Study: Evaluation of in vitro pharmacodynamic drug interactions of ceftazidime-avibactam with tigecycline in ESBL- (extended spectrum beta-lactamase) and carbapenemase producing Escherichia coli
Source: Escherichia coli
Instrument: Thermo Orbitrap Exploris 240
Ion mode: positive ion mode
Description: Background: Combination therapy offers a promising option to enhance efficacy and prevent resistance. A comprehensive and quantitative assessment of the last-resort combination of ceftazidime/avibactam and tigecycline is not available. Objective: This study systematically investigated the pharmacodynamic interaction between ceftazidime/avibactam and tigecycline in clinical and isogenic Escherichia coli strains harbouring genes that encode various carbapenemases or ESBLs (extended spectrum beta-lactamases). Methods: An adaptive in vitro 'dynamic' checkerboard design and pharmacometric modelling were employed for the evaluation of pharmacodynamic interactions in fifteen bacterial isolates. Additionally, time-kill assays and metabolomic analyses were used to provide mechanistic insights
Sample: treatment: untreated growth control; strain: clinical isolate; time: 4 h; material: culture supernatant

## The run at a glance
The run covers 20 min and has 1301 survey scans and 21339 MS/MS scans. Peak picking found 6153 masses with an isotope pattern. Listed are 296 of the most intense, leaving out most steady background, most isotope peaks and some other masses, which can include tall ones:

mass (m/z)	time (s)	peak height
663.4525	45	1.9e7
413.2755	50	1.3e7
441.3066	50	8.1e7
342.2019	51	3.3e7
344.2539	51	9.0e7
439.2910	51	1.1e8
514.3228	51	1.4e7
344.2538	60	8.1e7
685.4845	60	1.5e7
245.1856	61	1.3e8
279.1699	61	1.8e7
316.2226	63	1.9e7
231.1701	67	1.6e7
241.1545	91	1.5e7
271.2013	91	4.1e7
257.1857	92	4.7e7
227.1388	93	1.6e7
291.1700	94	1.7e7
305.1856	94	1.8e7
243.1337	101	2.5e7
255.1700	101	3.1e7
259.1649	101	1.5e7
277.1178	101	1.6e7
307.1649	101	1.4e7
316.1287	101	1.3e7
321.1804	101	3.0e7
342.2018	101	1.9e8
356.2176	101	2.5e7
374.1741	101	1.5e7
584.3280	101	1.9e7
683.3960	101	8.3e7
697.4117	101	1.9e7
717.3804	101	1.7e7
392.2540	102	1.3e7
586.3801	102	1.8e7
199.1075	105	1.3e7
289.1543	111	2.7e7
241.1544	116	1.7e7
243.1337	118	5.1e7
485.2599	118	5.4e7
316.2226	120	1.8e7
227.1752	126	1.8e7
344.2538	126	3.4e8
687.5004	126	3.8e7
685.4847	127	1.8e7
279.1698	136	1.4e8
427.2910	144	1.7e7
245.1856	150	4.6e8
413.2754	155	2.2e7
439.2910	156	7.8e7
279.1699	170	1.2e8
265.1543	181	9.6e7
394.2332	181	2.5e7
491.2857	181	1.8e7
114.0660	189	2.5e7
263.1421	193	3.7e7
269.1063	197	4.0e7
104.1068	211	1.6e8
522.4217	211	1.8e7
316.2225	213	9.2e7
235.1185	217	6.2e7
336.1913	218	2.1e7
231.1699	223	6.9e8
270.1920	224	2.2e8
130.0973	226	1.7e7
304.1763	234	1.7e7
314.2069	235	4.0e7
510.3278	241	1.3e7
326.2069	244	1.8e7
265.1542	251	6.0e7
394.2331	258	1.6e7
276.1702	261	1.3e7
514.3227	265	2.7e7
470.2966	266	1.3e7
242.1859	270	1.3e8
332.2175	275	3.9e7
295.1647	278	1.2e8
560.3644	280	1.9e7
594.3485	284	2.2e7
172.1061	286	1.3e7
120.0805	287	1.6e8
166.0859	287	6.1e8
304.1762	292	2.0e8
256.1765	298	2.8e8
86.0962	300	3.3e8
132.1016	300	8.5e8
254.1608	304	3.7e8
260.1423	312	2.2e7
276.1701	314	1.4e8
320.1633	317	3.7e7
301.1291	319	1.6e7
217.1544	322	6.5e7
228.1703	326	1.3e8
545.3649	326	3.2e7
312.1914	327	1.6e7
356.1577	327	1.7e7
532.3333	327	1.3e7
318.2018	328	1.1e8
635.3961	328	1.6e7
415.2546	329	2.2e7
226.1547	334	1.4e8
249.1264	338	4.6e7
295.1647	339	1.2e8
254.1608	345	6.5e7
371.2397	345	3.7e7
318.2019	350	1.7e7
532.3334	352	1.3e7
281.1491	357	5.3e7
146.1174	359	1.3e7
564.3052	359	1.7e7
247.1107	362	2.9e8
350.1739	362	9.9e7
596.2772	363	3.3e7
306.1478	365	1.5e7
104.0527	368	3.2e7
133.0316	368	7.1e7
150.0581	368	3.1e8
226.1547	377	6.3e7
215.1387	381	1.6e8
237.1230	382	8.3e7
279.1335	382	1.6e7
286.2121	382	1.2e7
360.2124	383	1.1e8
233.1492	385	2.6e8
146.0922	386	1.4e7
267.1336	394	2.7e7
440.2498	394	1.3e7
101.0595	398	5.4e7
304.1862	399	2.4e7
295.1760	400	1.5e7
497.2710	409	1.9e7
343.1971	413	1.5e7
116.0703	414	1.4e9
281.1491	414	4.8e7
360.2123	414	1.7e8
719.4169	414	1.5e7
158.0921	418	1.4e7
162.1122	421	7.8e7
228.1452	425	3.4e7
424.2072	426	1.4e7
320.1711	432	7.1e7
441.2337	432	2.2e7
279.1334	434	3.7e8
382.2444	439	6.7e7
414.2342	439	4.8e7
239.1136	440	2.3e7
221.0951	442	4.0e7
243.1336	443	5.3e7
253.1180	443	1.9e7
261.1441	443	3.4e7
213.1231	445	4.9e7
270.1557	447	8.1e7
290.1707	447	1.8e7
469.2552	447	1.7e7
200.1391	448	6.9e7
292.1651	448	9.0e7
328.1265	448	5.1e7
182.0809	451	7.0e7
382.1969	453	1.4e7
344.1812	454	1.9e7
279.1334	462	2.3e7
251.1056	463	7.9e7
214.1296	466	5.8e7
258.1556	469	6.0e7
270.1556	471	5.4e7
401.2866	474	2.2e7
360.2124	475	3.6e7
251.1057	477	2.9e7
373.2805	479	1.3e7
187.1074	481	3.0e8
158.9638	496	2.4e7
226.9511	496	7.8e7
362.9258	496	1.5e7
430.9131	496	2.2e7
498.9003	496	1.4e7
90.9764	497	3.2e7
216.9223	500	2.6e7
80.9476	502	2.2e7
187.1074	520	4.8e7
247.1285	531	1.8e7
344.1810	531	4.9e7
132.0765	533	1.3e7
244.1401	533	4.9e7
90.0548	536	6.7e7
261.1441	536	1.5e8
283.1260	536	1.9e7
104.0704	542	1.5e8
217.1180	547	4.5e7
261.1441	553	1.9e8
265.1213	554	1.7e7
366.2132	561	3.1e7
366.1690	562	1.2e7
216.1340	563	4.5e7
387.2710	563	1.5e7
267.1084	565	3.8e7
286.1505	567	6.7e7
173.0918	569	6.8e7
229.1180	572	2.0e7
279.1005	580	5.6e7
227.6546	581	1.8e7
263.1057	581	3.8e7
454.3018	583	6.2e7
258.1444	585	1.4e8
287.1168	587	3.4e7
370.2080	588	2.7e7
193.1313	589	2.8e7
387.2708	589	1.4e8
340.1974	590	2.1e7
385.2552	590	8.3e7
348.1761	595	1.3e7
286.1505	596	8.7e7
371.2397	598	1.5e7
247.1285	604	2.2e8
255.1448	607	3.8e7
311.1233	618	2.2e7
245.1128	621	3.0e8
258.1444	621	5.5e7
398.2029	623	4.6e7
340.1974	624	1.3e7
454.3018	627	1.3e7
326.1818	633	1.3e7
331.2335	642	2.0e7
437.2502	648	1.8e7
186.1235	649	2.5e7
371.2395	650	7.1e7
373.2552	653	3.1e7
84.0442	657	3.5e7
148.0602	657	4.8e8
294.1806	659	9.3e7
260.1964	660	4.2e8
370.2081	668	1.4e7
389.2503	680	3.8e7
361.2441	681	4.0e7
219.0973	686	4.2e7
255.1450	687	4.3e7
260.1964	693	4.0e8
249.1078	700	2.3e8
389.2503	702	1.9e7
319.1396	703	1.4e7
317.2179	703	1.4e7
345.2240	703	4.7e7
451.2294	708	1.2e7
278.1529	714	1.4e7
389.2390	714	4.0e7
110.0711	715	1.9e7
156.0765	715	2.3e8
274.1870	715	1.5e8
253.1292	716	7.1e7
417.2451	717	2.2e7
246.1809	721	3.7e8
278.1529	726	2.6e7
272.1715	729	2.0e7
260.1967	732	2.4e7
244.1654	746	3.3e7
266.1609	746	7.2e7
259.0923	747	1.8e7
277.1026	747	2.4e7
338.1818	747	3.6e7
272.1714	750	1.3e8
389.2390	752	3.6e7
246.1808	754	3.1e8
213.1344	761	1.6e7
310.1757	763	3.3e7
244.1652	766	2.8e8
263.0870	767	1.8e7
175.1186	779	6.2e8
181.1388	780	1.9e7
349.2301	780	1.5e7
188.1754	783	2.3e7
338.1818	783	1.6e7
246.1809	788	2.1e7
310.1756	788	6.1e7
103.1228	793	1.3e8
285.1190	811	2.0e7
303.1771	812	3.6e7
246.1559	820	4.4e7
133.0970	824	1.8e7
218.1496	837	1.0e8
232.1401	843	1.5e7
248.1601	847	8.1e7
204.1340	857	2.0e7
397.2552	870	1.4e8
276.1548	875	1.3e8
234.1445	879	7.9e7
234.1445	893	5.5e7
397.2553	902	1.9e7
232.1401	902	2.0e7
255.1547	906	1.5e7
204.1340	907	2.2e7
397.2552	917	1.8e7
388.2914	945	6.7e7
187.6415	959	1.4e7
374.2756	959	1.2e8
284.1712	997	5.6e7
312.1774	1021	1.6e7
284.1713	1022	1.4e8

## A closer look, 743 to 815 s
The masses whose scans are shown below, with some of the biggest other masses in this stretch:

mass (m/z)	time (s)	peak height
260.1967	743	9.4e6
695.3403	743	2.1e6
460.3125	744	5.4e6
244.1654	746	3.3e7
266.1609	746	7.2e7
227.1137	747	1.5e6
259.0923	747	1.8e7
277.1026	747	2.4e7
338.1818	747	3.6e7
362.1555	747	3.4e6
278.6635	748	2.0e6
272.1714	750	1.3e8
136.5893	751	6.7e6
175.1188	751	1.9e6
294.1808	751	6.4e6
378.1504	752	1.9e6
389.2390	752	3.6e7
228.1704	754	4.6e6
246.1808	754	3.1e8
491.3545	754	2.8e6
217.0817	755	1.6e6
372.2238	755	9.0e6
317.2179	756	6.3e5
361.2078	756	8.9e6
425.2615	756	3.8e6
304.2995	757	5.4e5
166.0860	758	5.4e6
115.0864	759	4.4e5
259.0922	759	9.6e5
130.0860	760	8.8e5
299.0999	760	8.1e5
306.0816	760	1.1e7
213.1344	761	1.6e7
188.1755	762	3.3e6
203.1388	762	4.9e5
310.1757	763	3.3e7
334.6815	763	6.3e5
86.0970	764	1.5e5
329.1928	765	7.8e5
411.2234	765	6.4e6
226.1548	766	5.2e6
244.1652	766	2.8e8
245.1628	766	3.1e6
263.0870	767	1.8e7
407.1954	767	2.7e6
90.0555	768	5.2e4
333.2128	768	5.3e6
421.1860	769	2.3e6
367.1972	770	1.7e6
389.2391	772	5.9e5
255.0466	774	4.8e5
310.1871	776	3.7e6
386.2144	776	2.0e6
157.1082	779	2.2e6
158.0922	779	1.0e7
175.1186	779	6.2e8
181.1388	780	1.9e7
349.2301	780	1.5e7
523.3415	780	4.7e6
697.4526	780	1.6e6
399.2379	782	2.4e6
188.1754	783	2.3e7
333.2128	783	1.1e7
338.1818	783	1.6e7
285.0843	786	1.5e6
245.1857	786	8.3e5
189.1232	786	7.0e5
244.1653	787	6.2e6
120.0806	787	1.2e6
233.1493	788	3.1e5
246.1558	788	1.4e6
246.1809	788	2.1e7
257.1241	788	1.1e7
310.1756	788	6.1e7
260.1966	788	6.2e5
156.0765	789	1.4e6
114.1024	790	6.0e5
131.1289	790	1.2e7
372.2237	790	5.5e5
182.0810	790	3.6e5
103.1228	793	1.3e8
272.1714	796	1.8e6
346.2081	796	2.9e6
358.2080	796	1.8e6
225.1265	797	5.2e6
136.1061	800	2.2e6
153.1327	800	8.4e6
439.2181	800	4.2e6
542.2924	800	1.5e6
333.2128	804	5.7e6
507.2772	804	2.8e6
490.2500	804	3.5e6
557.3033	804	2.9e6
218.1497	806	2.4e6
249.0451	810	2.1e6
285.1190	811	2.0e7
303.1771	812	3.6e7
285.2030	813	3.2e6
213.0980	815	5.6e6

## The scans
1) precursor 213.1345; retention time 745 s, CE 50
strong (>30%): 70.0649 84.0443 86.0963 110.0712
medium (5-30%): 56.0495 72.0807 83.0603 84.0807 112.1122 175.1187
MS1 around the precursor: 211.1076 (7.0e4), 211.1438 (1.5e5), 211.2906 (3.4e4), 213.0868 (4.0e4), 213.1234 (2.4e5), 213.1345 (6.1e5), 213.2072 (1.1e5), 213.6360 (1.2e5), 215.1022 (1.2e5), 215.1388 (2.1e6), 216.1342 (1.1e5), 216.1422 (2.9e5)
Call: Ion C9H17N4O2+, likely [M+H]+ of C9H16N4O2; structure open. Estimated probability 0.91. Class: Carboxylic acids and derivatives.
Peak assignments: 175.1187 C6H15N4O2+ (loss of C3H2); 112.1122 C7H14N+; 110.0712 C5H8N3+; 86.0963 C5H12N+; 84.0807 C5H10N+; 84.0443 C4H6NO+; 83.0603 C4H7N2+; 72.0807 C4H10N+; 70.0649 C4H8N+; 56.0495 C3H6N+
Structure candidates for C9H16N4O2 [M+H]+, most likely first: 0.13 3-aminopropyl (2S)-2-amino-3-(1H-imidazol-5-yl)propanoate, NCCCOC(=O)C(N)Cc1cnc[nH]1; 0.06 NC(Cc1cnc[nH]1)C(=O)NCCCO (in silico); 0.81 other

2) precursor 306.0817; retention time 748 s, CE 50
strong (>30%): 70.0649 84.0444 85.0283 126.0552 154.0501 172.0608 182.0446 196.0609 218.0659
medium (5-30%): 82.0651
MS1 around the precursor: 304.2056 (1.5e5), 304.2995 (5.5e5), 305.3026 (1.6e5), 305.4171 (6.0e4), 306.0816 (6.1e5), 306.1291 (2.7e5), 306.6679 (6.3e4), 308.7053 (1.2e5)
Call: Ion C11H16NO9+, likely [M+H]+ of C11H15NO9; structure open. Estimated probability 0.96. Class: Carboxylic acids and derivatives.
Peak assignments: 218.0659 C8H12NO6+ (loss of C3H4O3); 196.0609 C9H10NO4+; 182.0446 C8H8NO4+; 172.0608 C7H10NO4+; 154.0501 C7H8NO3+; 126.0552 C6H8NO2+; 85.0283 C4H5O2+; 84.0444 C4H6NO+; 82.0651 C5H8N+; 70.0649 C4H8N+

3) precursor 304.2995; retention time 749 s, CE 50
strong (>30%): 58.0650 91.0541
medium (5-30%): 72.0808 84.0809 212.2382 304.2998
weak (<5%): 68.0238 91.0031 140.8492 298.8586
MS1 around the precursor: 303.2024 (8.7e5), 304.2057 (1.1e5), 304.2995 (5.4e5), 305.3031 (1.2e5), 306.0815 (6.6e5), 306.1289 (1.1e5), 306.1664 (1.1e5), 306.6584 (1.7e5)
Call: Benzododecinium, CCCCCCCCCCCC[N+](C)(C)Cc1ccccc1 or a close isomer (C21H38N, [M]+). Estimated probability 0.95. Class: Benzene and substituted derivatives.
Peak assignments: 304.2998 C21H38N+ (precursor); 91.0541 C7H7+; 84.0809 C5H10N+; 72.0808 C4H10N+; 58.0650 C3H8N+

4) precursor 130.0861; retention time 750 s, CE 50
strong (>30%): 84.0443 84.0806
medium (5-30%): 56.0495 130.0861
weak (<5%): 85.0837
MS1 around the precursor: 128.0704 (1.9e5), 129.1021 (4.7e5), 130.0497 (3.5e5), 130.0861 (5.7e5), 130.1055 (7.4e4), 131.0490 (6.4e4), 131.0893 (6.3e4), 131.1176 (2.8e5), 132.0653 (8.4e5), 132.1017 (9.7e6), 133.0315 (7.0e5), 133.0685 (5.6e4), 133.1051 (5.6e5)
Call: Ion formula C6H12NO2+; adduct and structure open. Estimated probability 1.00. Class: Carboxylic acids and derivatives. May be an in-source fragment.
Peak assignments: 130.0861 C6H12NO2+ (precursor); 84.0806 C5H10N+ (loss of CH2O2); 84.0443 C4H6NO+ (loss of C2H6O); 56.0495 C3H6N+ (loss of C3H6O2)

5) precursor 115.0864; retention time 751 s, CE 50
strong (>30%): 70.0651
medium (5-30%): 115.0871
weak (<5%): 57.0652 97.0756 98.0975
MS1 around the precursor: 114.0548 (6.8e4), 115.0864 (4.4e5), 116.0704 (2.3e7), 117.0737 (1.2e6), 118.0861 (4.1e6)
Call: Ion formula C5H11N2O+; adduct and structure open. Estimated probability 1.00. Class: Carboxylic acids and derivatives. May be an in-source fragment.
Peak assignments: 115.0871 C5H11N2O+ (precursor); 70.0651 C4H8N+ (loss of CH3NO)

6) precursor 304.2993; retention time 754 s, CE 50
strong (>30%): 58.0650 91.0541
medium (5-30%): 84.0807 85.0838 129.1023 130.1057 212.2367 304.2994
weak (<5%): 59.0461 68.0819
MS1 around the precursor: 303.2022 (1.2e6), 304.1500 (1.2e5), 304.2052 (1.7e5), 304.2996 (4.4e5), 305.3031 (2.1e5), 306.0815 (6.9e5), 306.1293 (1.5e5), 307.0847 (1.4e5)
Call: Benzododecinium, CCCCCCCCCCCC[N+](C)(C)Cc1ccccc1 or a close isomer (C21H38N, [M]+). Estimated probability 0.94. Class: Benzene and substituted derivatives.
Peak assignments: 304.2994 C21H38N+ (precursor); 212.2367 C14H30N+ (loss of C7H8); 91.0541 C7H7+; 84.0807 C5H10N+; 58.0650 C3H8N+

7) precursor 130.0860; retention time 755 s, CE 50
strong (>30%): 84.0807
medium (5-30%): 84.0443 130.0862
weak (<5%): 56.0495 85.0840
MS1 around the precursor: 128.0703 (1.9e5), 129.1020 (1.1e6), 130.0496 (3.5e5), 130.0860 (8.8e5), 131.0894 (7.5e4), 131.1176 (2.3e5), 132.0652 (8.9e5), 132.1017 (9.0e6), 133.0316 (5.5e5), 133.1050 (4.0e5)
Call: Ion formula C6H12NO2+; adduct and structure open. Estimated probability 1.00. Class: Carboxylic acids and derivatives. May be an in-source fragment.
Peak assignments: 130.0862 C6H12NO2+ (precursor); 84.0807 C5H10N+ (loss of CH2O2); 84.0443 C4H6NO+ (loss of C2H6O)

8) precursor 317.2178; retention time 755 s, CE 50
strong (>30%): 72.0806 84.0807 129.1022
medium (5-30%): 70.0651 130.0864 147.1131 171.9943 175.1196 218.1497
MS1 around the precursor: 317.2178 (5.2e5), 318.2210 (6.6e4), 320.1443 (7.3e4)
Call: Ion C14H29N4O4+, likely [M+H]+ of C14H28N4O4; structure open. Estimated probability 0.97. Class: Polypeptides.
Peak assignments: 218.1497 C9H20N3O3+ (loss of C5H9NO); 175.1196 C6H15N4O2+; 147.1131 C6H15N2O2+; 130.0864 C6H12NO2+; 129.1022 C6H13N2O+; 84.0807 C5H10N+; 72.0806 C4H10N+; 70.0651 C4H8N+
Structure candidates for C14H28N4O4 [M+H]+, most likely first: 0.15 alanylvalyllysine, CC(N)C(=O)NC(C(=O)NC(CCCCN)C(=O)O)C(C)C; 0.85 other

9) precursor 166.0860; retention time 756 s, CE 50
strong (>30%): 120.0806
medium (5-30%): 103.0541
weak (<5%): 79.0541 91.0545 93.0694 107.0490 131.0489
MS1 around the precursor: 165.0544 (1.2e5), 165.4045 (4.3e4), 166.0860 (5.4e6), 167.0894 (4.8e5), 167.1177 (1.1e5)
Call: [M+H]+ of Phenylalanine (C9H11NO2); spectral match. NC(Cc1ccccc1)C(=O)O. (Organic acids and derivatives / Carboxylic acids and derivatives).
Peak assignments: 131.0489 C9H7O+ (loss of H2O + NH3); 120.0806 C8H10N+ (loss of CH2O2); 107.0490 C7H7O+ (loss of C2H5NO); 103.0541 C8H7+ (loss of CH5NO2); 93.0694 C7H9+ (loss of C2H3NO2); 91.0545 C7H7+ (loss of C2H5NO2); 79.0541 C6H7+ (loss of C3H5NO2)

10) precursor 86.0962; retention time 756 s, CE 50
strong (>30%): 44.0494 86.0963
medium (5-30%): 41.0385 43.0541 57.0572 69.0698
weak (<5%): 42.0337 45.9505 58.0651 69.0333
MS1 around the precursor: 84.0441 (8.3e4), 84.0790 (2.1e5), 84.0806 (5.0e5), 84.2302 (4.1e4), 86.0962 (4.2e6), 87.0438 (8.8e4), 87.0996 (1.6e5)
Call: Ion formula C5H12N+; adduct and structure open. May be an in-source fragment. Estimated probability 1.00.
Peak assignments: 86.0963 C5H12N+ (precursor); 69.0698 C5H9+ (loss of NH3); 44.0494 C2H6N+ (loss of C3H6); 43.0541 C3H7+ (loss of C2H5N); 42.0337 C2H4N+ (loss of C3H8); 41.0385 C3H5+ (loss of C2H7N)

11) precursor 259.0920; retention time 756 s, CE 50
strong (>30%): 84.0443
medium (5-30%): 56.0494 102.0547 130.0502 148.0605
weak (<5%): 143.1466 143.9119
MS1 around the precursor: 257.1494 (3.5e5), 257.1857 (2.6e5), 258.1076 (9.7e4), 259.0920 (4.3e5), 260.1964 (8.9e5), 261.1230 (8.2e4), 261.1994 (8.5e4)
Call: Ion formula C10H15N2O6+; adduct and structure open. Estimated probability 1.00. Class: Carboxylic acids and derivatives.
Peak assignments: 148.0605 C5H10NO4+; 130.0502 C5H8NO3+; 102.0547 C4H8NO2+; 84.0443 C4H6NO+; 56.0494 C3H6N+

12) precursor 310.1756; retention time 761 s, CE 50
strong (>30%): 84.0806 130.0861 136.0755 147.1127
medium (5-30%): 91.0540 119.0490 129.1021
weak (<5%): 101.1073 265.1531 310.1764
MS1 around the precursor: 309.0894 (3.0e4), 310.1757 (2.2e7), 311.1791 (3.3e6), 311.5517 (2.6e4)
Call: Ion formula C15H24N3O4+; adduct and structure open. Estimated probability 1.00. Class: Carboxylic acids and derivatives.
Peak assignments: 310.1764 C15H24N3O4+ (precursor); 147.1127 C6H15N2O2+; 136.0755 C8H10NO+; 130.0861 C6H12NO2+; 129.1021 C6H13N2O+; 119.0490 C8H7O+; 91.0540 C7H7+; 84.0806 C5H10N+

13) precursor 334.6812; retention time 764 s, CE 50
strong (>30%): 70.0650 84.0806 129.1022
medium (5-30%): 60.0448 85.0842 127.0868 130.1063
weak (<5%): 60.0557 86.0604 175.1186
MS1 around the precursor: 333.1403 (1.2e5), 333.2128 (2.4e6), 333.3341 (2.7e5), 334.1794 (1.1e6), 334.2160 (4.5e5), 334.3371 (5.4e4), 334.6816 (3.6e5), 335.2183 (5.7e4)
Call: Low-mass fragments fit 129.1022 C6H13N2O+, 127.0868 C6H11N2O+, 84.0806 C5H10N+, 70.0650 C4H8N+, 60.0448 C2H6NO+. Possible markers: 84.0806 (lysine or pipecolate immonium), 70.0650 (proline immonium). The spectrum may be mixed.

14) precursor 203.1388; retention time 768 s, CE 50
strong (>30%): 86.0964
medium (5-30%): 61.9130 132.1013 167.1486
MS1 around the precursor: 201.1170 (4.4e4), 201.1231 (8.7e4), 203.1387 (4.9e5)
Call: Ion C9H19N2O3+, likely [M+H]+ of C9H18N2O3; structure open. Estimated probability 0.89. Class: Carboxylic acids and derivatives.
Peak assignments: 132.1013 C6H14NO2+ (loss of C3H5NO); 86.0964 C5H12N+

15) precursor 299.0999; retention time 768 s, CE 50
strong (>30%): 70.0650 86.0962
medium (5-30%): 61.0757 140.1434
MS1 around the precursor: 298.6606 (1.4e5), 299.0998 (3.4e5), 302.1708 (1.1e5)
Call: Tentatively Leu-Glu, CC(C)CC(N)C(=O)NC(CCC(=O)O)C(=O)O or a related isomer (C11H20N2O5, [M+K]+). Estimated probability 0.66. Class: Carboxylic acids and derivatives. This ion alone may not settle the call.
Peak assignments: 140.1434 C9H18N+; 86.0962 C5H12N+; 70.0650 C4H8N+; 61.0757 C2H9N2+

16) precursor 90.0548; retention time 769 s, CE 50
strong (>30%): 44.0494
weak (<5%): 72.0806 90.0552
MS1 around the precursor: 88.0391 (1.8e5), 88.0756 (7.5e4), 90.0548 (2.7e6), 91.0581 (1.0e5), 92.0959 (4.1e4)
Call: Tentatively Alanine, CC(N)C(=O)O (C3H7NO2, [M+H]+). Estimated probability 0.51. Class: Carboxylic acids and derivatives.
Peak assignments: 90.0552 C3H8NO2+ (precursor); 44.0494 C2H6N+ (loss of CH2O2)
Structure candidates for C3H7NO2 [M+H]+, most likely first: 0.51 Alanine, CC(N)C(=O)O; 0.13 Sarcosine, CNCC(=O)O; 0.36 other

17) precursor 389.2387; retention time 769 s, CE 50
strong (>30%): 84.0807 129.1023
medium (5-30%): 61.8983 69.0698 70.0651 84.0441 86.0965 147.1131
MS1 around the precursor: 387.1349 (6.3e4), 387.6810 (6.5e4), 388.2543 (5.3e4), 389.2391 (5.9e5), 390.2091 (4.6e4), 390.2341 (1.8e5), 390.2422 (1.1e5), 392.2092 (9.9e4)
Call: Tentatively Lys-Ile-Glu, CCC(C)C(NC(=O)C(N)CCCCN)C(=O)NC(CCC(=O)O)C(=O)O or a related isomer (C17H32N4O6, [M+H]+). Estimated probability 0.51. Class: Polypeptides.
Peak assignments: 147.1131 C6H15N2O2+; 129.1023 C6H13N2O+; 86.0965 C5H12N+; 84.0807 C5H10N+; 84.0441 C4H6NO+; 70.0651 C4H8N+; 69.0698 C5H9+
Structure candidates for C17H32N4O6 [M+H]+, most likely first: 0.30 Lys-Ile-Glu, CCC(C)C(NC(=O)C(N)CCCCN)C(=O)NC(CCC(=O)O)C(=O)O; 0.11 Lys-Leu-Glu, CC(C)CC(NC(=O)C(N)CCCCN)C(=O)NC(CCC(=O)O)C(=O)O; 0.59 other

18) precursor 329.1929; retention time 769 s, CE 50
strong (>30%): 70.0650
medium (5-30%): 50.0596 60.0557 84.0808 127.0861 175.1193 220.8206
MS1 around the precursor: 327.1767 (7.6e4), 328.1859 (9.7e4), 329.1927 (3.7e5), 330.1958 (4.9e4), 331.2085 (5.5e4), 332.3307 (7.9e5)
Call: Tentatively H-Gly-Pro-Arg-OH, NCC(=O)N1CCCC1C(=O)NC(CCCN=C(N)N)C(=O)O or a related isomer (C13H24N6O4, [M+H]+). Estimated probability 0.67. Class: Polypeptides.
Peak assignments: 175.1193 C6H15N4O2+; 127.0861 C6H11N2O+; 84.0808 C5H10N+; 70.0650 C4H8N+

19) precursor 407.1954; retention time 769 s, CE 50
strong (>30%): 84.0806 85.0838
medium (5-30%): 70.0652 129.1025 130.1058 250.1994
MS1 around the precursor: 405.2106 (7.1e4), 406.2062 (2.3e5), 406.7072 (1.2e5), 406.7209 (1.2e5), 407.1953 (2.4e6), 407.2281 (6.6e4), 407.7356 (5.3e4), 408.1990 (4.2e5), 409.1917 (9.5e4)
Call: Tentatively Lys-Glu-Met, CSCCC(NC(=O)C(CCC(=O)O)NC(=O)C(N)CCCCN)C(=O)O or a related isomer (C16H30N4O6S, [M+H]+). A better scan would help confirm this. Estimated probability 0.57.
Peak assignments: 129.1025 C6H13N2O+; 84.0806 C5H10N+; 70.0652 C4H8N+

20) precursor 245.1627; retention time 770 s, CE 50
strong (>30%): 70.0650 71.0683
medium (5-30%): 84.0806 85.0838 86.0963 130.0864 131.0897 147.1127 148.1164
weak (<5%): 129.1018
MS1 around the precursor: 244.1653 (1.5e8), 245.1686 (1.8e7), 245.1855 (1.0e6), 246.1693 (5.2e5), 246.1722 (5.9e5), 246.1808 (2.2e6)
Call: Low-mass fragments fit 130.0864 C6H12NO2+, 86.0963 C5H12N+, 84.0806 C5H10N+, 70.0650 C4H8N+. Possible markers: 84.0806 (lysine or pipecolate immonium), 70.0650 (proline immonium). The spectrum may be mixed.

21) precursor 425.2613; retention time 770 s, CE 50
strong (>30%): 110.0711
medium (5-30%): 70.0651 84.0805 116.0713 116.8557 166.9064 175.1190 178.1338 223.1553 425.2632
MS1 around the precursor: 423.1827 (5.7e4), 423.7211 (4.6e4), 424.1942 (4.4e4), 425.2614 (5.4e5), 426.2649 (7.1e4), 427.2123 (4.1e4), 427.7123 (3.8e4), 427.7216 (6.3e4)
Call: Tentatively CC(C)CC(NC(=O)C(N)Cc1cnc[nH]1)C(=O)NC(CCCN=C(N)N)C(=O)O or a related isomer (C18H32N8O4, [M+H]+). Estimated probability 0.52. Class: Polypeptides.
Peak assignments: 425.2632 C18H33N8O4+ (precursor); 223.1553 C11H19N4O+; 178.1338 C10H16N3+; 175.1190 C6H15N4O2+; 116.0713 C5H10NO2+; 110.0711 C5H8N3+; 84.0805 C5H10N+; 70.0651 C4H8N+
Structure candidates for C18H32N8O4 [M+H]+, most likely first: 0.16 CC(C)CC(NC(=O)C(N)Cc1cnc[nH]1)C(=O)NC(CCCN=C(N)N)C(=O)O; 0.11 histidylisoleucylarginine, CCC(C)C(NC(=O)C(N)Cc1cnc[nH]1)C(=O)NC(CCCN=C(N)N)C(=O)O; 0.73 other

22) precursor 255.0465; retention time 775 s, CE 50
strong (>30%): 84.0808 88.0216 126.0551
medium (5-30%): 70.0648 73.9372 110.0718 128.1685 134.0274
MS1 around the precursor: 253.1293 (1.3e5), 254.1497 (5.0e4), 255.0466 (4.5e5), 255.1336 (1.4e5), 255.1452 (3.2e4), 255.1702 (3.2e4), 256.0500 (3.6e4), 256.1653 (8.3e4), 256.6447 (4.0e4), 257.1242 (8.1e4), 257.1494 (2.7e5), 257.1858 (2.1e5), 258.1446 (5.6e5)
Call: Ion C7H15N2O4S2+, likely [M+H]+ of C7H14N2O4S2; structure open. Estimated probability 0.96. Class: Carboxylic acids and derivatives.
Peak assignments: 134.0274 C4H8NO2S+; 126.0551 C6H8NO2+; 88.0216 C3H6NS+; 84.0808 C5H10N+; 70.0648 C4H8N+
Structure candidates for C7H14N2O4S2 [M+H]+, most likely first: 0.45 Djenkolic Acid, NC(CSCSCC(N)C(=O)O)C(=O)O; 0.07 NC(CCSSCC(N)C(=O)O)C(=O)O; 0.48 other

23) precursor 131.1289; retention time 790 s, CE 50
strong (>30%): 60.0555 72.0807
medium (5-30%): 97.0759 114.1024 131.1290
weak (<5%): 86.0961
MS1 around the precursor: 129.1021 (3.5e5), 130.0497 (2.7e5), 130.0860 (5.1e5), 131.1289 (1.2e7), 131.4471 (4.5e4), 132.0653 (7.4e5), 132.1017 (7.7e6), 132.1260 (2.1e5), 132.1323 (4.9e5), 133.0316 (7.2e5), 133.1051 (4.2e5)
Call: Agmatine, N=C(N)NCCCCN; C5H14N4, [M+H]+. No standard was run. Estimated probability 0.95. Class: Organonitrogen compounds.
Peak assignments: 131.1290 C5H15N4+ (precursor); 114.1024 C5H12N3+ (loss of NH3); 72.0807 C4H10N+ from *CCCCN
Structure candidates for C5H14N4 [M+H]+, most likely first: 0.95 Agmatine, N=C(N)NCCCCN; 0.05 other

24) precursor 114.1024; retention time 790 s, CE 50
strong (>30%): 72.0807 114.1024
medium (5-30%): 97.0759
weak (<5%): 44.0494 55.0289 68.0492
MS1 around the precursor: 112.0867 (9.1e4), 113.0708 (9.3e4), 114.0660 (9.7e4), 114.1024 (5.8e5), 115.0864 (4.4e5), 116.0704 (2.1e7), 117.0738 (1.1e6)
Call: Appears at about the same time as scan 23, and together they fit one molecule, C5H14N4, as [M+H]+ there and [M+H-NH3]+ here. So this ion is probably C5H12N3+.
Peak assignments: 114.1024 C5H12N3+ (precursor); 97.0759 C5H9N2+ (loss of NH3); 72.0807 C4H10N+ (loss of CH2N2); 68.0492 C4H6N+ (loss of CH6N2); 55.0289 C2H3N2+ (loss of C3H9N); 44.0494 C2H6N+ (loss of C3H6N2)

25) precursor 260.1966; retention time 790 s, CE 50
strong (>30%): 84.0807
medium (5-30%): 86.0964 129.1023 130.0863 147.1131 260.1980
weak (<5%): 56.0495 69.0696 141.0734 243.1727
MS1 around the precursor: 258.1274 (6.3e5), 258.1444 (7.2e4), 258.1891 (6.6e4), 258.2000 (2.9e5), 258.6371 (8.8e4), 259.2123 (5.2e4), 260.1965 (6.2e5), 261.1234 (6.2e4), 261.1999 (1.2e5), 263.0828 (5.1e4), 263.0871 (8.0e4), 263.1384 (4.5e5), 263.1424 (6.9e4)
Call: [M+H]+ of H-Lys-Leu-OH (C12H25N3O3); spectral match. CC(C)CC(NC(=O)C(N)CCCCN)C(=O)O Ambiguous: Lysyl-Isoleucine (CCC(C)C(NC(=O)C(N)CCCCN)C(=O)O) fits too. Compound class: Carboxylic acids and derivatives.
Peak assignments: 260.1980 C12H26N3O3+ (precursor); 147.1131 C6H15N2O2+; 130.0863 C6H12NO2+; 129.1023 C6H13N2O+; 86.0964 C5H12N+; 84.0807 C5H10N+; 56.0495 C3H6N+

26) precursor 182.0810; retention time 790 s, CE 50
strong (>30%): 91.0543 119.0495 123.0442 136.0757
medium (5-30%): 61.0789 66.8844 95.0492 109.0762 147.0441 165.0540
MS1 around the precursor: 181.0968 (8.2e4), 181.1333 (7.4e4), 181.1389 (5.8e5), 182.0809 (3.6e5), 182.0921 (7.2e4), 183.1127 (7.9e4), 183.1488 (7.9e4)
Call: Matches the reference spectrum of Tyrosine. Formula C9H11NO3, ion [M+H]+, structure NC(Cc1ccc(O)cc1)C(=O)O. Compound class: Carboxylic acids and derivatives.
Peak assignments: 165.0540 C9H9O3+ (loss of NH3); 147.0441 C9H7O2+ (loss of H2O + NH3); 136.0757 C8H10NO+ (loss of CH2O2); 123.0442 C7H7O2+ (loss of C2H5NO); 119.0495 C8H7O+ (loss of CH5NO2); 95.0492 C6H7O+ (loss of C3H5NO2); 91.0543 C7H7+ (loss of C2H5NO3)

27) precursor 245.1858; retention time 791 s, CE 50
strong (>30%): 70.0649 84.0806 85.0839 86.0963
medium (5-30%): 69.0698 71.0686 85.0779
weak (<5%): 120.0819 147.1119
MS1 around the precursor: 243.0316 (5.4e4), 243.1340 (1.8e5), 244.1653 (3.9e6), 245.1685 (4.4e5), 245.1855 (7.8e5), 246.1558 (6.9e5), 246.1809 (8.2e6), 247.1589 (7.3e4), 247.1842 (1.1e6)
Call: Ion C12H25N2O3+, likely [M+H]+ of C12H24N2O3; structure open. Estimated probability 0.96. Class: Carboxylic acids and derivatives.
Peak assignments: 147.1119 C6H15N2O2+ (loss of C6H10O); 86.0963 C5H12N+; 84.0806 C5H10N+; 70.0649 C4H8N+; 69.0698 C5H9+

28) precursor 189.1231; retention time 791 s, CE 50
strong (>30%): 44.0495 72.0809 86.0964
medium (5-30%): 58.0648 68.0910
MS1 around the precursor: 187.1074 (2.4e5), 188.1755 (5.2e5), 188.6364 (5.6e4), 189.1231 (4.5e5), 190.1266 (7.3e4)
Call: Ion formula C8H17N2O3+; adduct and structure open. Estimated probability 1.00. Class: Carboxylic acids and derivatives. May be an in-source fragment.
Peak assignments: 86.0964 C5H12N+; 72.0809 C4H10N+; 58.0648 C3H8N+; 44.0495 C2H6N+

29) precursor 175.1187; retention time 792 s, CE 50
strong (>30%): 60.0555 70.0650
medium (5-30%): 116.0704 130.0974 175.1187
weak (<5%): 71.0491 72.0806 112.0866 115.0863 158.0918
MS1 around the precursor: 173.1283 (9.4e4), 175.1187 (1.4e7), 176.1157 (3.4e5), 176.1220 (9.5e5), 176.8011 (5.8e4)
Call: Arginine, C6H14N4O2, [M+H]+, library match (level 2). SMILES N=C(N)NCCCC(N)C(=O)O. Belongs to Organic acids and derivatives / Carboxylic acids and derivatives.
Peak assignments: 175.1187 C6H15N4O2+ (precursor); 158.0918 C6H12N3O2+ (loss of NH3); 130.0974 C5H12N3O+ (loss of CH3NO); 116.0704 C5H10NO2+ from *CCCC(N)C(=O)O; 112.0866 C5H10N3+ (loss of CH5NO2); 72.0806 C4H10N+; 71.0491 C4H7O+; 70.0650 C4H8N+

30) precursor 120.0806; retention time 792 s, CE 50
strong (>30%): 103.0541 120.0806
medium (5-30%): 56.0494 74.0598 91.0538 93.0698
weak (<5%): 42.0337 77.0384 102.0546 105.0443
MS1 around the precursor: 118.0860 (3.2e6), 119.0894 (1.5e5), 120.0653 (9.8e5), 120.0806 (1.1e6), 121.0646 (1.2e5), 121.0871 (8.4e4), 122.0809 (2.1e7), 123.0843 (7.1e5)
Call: Ion formula C8H10N+; adduct and structure open. May be an in-source fragment. Estimated probability 1.00.
Peak assignments: 120.0806 C8H10N+ (precursor); 103.0541 C8H7+ (loss of NH3); 93.0698 C7H9+ (loss of HCN); 91.0538 C7H7+ (loss of CH3N); 77.0384 C6H5+ (loss of C2H5N); 56.0494 C3H6N+ (loss of C5H4)

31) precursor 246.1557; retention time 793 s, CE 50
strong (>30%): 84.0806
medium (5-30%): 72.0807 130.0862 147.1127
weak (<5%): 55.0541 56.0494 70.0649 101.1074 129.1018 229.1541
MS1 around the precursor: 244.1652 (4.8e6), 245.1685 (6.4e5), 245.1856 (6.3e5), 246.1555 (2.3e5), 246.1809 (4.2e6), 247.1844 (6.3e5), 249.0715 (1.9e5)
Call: Ion C9H20N5O3+, likely [M+H]+ of C9H19N5O3; structure open. Estimated probability 0.92. Class: Carboxylic acids and derivatives.
Peak assignments: 147.1127 C6H15N2O2+ (loss of C3H5N3O); 130.0862 C6H12NO2+; 129.1018 C6H13N2O+; 84.0806 C5H10N+; 72.0807 C4H10N+

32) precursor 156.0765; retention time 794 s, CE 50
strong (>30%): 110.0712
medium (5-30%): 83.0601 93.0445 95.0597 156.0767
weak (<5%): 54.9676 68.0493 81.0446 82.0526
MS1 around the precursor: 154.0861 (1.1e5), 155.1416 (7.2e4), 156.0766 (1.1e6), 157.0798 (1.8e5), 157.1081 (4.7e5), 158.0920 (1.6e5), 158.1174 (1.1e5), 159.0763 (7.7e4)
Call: [M+H]+, C6H9N3O2, OC(=O)C(N)Cc1cnc[nH]1, histidine [level 2]. Belongs to Organic acids and derivatives > Carboxylic acids and derivatives.
Peak assignments: 156.0767 C6H10N3O2+ (precursor); 110.0712 C5H8N3+ histidine immonium; 95.0597 C5H7N2+ (loss of CH3NO2); 93.0445 C5H5N2+ (loss of CH5NO2); 83.0601 C4H7N2+ from *Cc1cnc[nH]1; 81.0446 C4H5N2+ from *Cc1cnc[nH]1; 68.0493 C4H6N+ (loss of C2H4N2O2)

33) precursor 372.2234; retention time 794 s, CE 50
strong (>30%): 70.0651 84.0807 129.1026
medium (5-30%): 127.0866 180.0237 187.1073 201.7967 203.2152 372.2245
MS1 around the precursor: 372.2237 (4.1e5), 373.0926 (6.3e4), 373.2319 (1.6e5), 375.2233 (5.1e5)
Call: Ion C16H30N5O5+, likely [M+H]+ of C16H29N5O5; structure open. Estimated probability 0.99. Class: Polypeptides.
Peak assignments: 372.2245 C16H30N5O5+ (precursor); 187.1073 C8H15N2O3+; 129.1026 C6H13N2O+; 127.0866 C6H11N2O+; 84.0807 C5H10N+; 70.0651 C4H8N+
Structure candidates for C16H29N5O5 [M+H]+, most likely first: 0.22 CC(NC(=O)C1CCCN1C(=O)CNC(=O)C(N)CCCCN)C(=O)O (in silico); 0.78 other

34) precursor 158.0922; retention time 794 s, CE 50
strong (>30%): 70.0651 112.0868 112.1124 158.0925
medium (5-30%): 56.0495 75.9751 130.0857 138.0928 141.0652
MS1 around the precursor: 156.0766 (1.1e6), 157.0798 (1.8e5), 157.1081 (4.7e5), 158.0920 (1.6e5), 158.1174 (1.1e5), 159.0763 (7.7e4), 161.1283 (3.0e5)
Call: Comes out with scan 29, and together they fit one molecule, C6H14N4O2, as [M+H]+ there and [M+H-NH3]+ here. The ion is then C6H12N3O2+.
Peak assignments: 158.0925 C6H12N3O2+ (precursor); 141.0652 C6H9N2O2+ (loss of NH3); 112.0868 C5H10N3+ (loss of CH2O2); 70.0651 C4H8N+ (loss of C2H4N2O2); 56.0495 C3H6N+

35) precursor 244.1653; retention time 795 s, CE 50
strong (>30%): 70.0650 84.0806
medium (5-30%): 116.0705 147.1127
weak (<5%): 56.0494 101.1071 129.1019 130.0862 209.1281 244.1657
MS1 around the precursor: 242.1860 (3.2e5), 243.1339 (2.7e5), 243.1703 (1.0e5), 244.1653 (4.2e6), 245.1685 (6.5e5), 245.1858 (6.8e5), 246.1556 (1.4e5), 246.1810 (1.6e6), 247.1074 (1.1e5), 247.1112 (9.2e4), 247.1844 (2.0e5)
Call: Formula C11H21N3O3, ion [M+H]+. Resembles Lysylproline (NCCCCC(N)C(=O)N1CCCC1C(=O)O) but not peak for peak; possibly an isomer. Compound class: Carboxylic acids and derivatives.
Peak assignments: 244.1657 C11H22N3O3+ (precursor); 209.1281 C11H17N2O2+ (loss of H2O + NH3); 147.1127 C6H15N2O2+ (loss of C5H7NO); 130.0862 C6H12NO2+; 129.1019 C6H13N2O+; 116.0705 C5H10NO2+; 101.1071 C5H13N2+; 84.0806 C5H10N+; 70.0650 C4H8N+; 56.0494 C3H6N+

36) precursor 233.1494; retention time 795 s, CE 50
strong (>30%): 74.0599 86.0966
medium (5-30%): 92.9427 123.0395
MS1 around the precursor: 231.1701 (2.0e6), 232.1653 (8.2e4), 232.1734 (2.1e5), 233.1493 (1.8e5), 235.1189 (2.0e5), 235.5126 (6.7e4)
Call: Ion C10H21N2O4+, likely [M+H]+ of C10H20N2O4; structure open. Estimated probability 0.91. Class: Carboxylic acids and derivatives.
Peak assignments: 123.0395 C2H7N2O4+; 86.0966 C5H12N+; 74.0599 C3H8NO+
Structure candidates for C10H20N2O4 [M+H]+, most likely first: 0.07 2-[(3-amino-2-hydroxybutanoyl)amino]-4-methylpentanoic acid, CC(C)CC(NC(=O)C(O)C(C)N)C(=O)O; 0.04 Thr-Ile, CCC(C)C(NC(=O)C(N)C(C)O)C(=O)O; 0.89 other

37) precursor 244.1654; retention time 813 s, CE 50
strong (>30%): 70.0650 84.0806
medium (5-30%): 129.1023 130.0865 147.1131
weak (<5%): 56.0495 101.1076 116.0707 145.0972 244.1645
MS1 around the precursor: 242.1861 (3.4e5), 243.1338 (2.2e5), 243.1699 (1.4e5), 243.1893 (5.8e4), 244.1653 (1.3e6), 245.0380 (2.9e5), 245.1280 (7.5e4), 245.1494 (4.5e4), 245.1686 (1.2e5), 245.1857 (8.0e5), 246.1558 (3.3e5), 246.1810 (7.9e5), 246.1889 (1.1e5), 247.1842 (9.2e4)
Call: Tentatively Lysylproline, NCCCCC(N)C(=O)N1CCCC1C(=O)O or a related isomer (C11H21N3O3, [M+H]+). Estimated probability 0.50. Class: Carboxylic acids and derivatives.
Peak assignments: 244.1645 C11H22N3O3+ (precursor); 147.1131 C6H15N2O2+ (loss of C5H7NO); 130.0865 C6H12NO2+; 129.1023 C6H13N2O+; 116.0707 C5H10NO2+; 84.0806 C5H10N+; 70.0650 C4H8N+
Structure candidates for C11H21N3O3 [M+H]+, most likely first: 0.17 Lysylproline, NCCCCC(N)C(=O)N1CCCC1C(=O)O; 0.14 prolyllysine, NCCCCC(NC(=O)C1CCCN1)C(=O)O; 0.69 other

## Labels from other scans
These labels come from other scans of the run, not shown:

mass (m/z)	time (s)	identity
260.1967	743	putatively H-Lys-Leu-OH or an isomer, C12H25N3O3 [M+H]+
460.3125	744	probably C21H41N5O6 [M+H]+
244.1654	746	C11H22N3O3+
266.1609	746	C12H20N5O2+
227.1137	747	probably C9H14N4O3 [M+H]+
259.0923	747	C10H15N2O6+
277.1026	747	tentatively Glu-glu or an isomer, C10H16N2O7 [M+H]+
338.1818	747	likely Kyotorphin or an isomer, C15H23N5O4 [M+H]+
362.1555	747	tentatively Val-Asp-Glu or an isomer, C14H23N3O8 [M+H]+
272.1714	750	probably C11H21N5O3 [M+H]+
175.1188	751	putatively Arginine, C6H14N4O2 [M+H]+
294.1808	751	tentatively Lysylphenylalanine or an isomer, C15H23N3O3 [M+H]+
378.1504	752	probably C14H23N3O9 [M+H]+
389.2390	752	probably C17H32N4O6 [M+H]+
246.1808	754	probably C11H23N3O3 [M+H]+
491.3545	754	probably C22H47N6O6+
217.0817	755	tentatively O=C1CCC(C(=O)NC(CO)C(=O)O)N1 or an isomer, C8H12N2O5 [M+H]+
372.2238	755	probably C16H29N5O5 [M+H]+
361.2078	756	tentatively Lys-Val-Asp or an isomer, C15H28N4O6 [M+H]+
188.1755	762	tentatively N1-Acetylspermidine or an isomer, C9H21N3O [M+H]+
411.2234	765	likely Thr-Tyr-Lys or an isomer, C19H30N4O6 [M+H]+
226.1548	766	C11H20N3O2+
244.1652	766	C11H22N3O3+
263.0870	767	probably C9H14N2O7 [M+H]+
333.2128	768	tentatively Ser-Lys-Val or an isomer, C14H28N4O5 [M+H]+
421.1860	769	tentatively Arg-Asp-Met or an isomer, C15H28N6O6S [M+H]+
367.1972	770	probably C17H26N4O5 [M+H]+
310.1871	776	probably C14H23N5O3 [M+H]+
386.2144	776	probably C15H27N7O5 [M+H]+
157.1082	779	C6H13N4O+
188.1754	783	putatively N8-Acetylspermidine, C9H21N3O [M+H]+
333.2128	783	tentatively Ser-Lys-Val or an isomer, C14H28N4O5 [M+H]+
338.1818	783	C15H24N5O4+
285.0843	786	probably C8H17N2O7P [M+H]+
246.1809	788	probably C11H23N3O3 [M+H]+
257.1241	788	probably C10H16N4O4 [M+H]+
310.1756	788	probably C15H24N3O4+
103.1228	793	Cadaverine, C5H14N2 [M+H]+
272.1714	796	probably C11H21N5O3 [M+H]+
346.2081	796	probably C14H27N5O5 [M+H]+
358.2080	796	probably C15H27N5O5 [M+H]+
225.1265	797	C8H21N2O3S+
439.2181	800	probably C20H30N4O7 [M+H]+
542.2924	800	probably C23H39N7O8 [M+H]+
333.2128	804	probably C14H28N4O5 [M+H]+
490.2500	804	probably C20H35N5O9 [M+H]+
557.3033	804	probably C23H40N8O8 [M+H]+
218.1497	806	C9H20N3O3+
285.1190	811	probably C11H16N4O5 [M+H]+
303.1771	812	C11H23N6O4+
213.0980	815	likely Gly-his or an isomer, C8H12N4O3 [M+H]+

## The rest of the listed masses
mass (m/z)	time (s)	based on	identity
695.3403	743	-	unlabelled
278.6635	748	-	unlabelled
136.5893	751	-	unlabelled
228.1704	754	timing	probably [M+H-H2O]+ of the molecule that gives 246.1808 (C11H23N3O3)
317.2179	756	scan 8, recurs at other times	probably C14H28N4O4 [M+H]+ (perhaps background, or a peak's tail)
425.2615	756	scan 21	tentatively CC(C)CC(NC(=O)C(N)Cc1cnc[nH]1)C(=O)NC(CCCN=C(N)N)C(=O)O or an isomer, C18H32N8O4 [M+H]+
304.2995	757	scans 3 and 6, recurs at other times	Benzododecinium or an isomer, C21H38N [M]+, usually a lab contaminant (perhaps background, or a peak's tail)
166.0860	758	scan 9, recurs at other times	putatively Phenylalanine, C9H11NO2 [M+H]+ (perhaps background, or a peak's tail)
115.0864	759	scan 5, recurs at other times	C5H11N2O+ (perhaps background, or a peak's tail)
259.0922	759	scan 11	C10H15N2O6+
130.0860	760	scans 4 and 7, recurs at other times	C6H12NO2+ (perhaps background, or a peak's tail)
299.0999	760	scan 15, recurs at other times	tentatively Leu-Glu or an isomer, C11H20N2O5 [M+K]+ (perhaps background, or a peak's tail)
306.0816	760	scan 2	probably C11H15NO9 [M+H]+
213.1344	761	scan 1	probably C9H16N4O2 [M+H]+
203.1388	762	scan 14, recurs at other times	probably C9H18N2O3 [M+H]+ (perhaps background, or a peak's tail)
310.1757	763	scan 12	C15H24N3O4+
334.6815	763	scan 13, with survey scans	probably an isotope peak of 334.1795
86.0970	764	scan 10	C5H12N+
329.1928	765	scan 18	tentatively H-Gly-Pro-Arg-OH or an isomer, C13H24N6O4 [M+H]+
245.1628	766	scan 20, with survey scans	probably an isotope peak of 244.1652
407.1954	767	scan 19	tentatively Lys-Glu-Met or an isomer, C16H30N4O6S [M+H]+
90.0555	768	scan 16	tentatively Alanine, C3H7NO2 [M+H]+
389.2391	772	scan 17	tentatively Lys-Ile-Glu or an isomer, C17H32N4O6 [M+H]+
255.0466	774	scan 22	probably C7H14N2O4S2 [M+H]+
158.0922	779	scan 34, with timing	probably [M+H-NH3]+ of the molecule that gives 175.1186 (putatively Arginine)
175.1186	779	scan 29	putatively Arginine, C6H14N4O2 [M+H]+
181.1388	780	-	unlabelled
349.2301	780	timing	probably [2M+H]+ of the molecule that gives 175.1186 (putatively Arginine)
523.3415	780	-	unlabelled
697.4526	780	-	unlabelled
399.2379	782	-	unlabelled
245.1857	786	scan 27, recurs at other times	probably C12H24N2O3 [M+H]+ (perhaps background, or a peak's tail)
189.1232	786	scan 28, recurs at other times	C8H17N2O3+ (perhaps background, or a peak's tail)
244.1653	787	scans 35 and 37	tentatively Lysylproline or an isomer, C11H21N3O3 [M+H]+
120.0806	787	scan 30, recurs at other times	C8H10N+ (perhaps background, or a peak's tail)
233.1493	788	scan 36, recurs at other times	probably C10H20N2O4 [M+H]+ (perhaps background, or a peak's tail)
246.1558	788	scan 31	probably C9H19N5O3 [M+H]+
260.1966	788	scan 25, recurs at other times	putatively H-Lys-Leu-OH or an isomer, C12H25N3O3 [M+H]+ (perhaps background, or a peak's tail)
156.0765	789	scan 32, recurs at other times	putatively histidine, C6H9N3O2 [M+H]+ (perhaps background, or a peak's tail)
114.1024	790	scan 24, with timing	probably [M+H-NH3]+ of the molecule that gives 131.1289 (Agmatine)
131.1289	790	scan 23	Agmatine, C5H14N4 [M+H]+
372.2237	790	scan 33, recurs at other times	probably C16H29N5O5 [M+H]+ (perhaps background, or a peak's tail)
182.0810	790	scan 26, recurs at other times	putatively Tyrosine, C9H11NO3 [M+H]+ (perhaps background, or a peak's tail)
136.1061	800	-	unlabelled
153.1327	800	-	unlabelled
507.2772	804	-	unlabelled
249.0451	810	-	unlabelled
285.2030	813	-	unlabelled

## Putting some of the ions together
- At 754 s, 2 masses probably come from one molecule, C11H23N3O3: 246.1808 [M+H]+ and 228.1704 [M+H-H2O]+.
- At 779 s, 3 masses probably come from one molecule, putatively Arginine (C6H14N4O2): 175.1186 [M+H]+, 349.2301 [2M+H]+ and 158.0922 [M+H-NH3]+.
- At 790 s, 2 masses probably come from one molecule, Agmatine (C5H14N4): 131.1289 [M+H]+ and 114.1024 [M+H-NH3]+.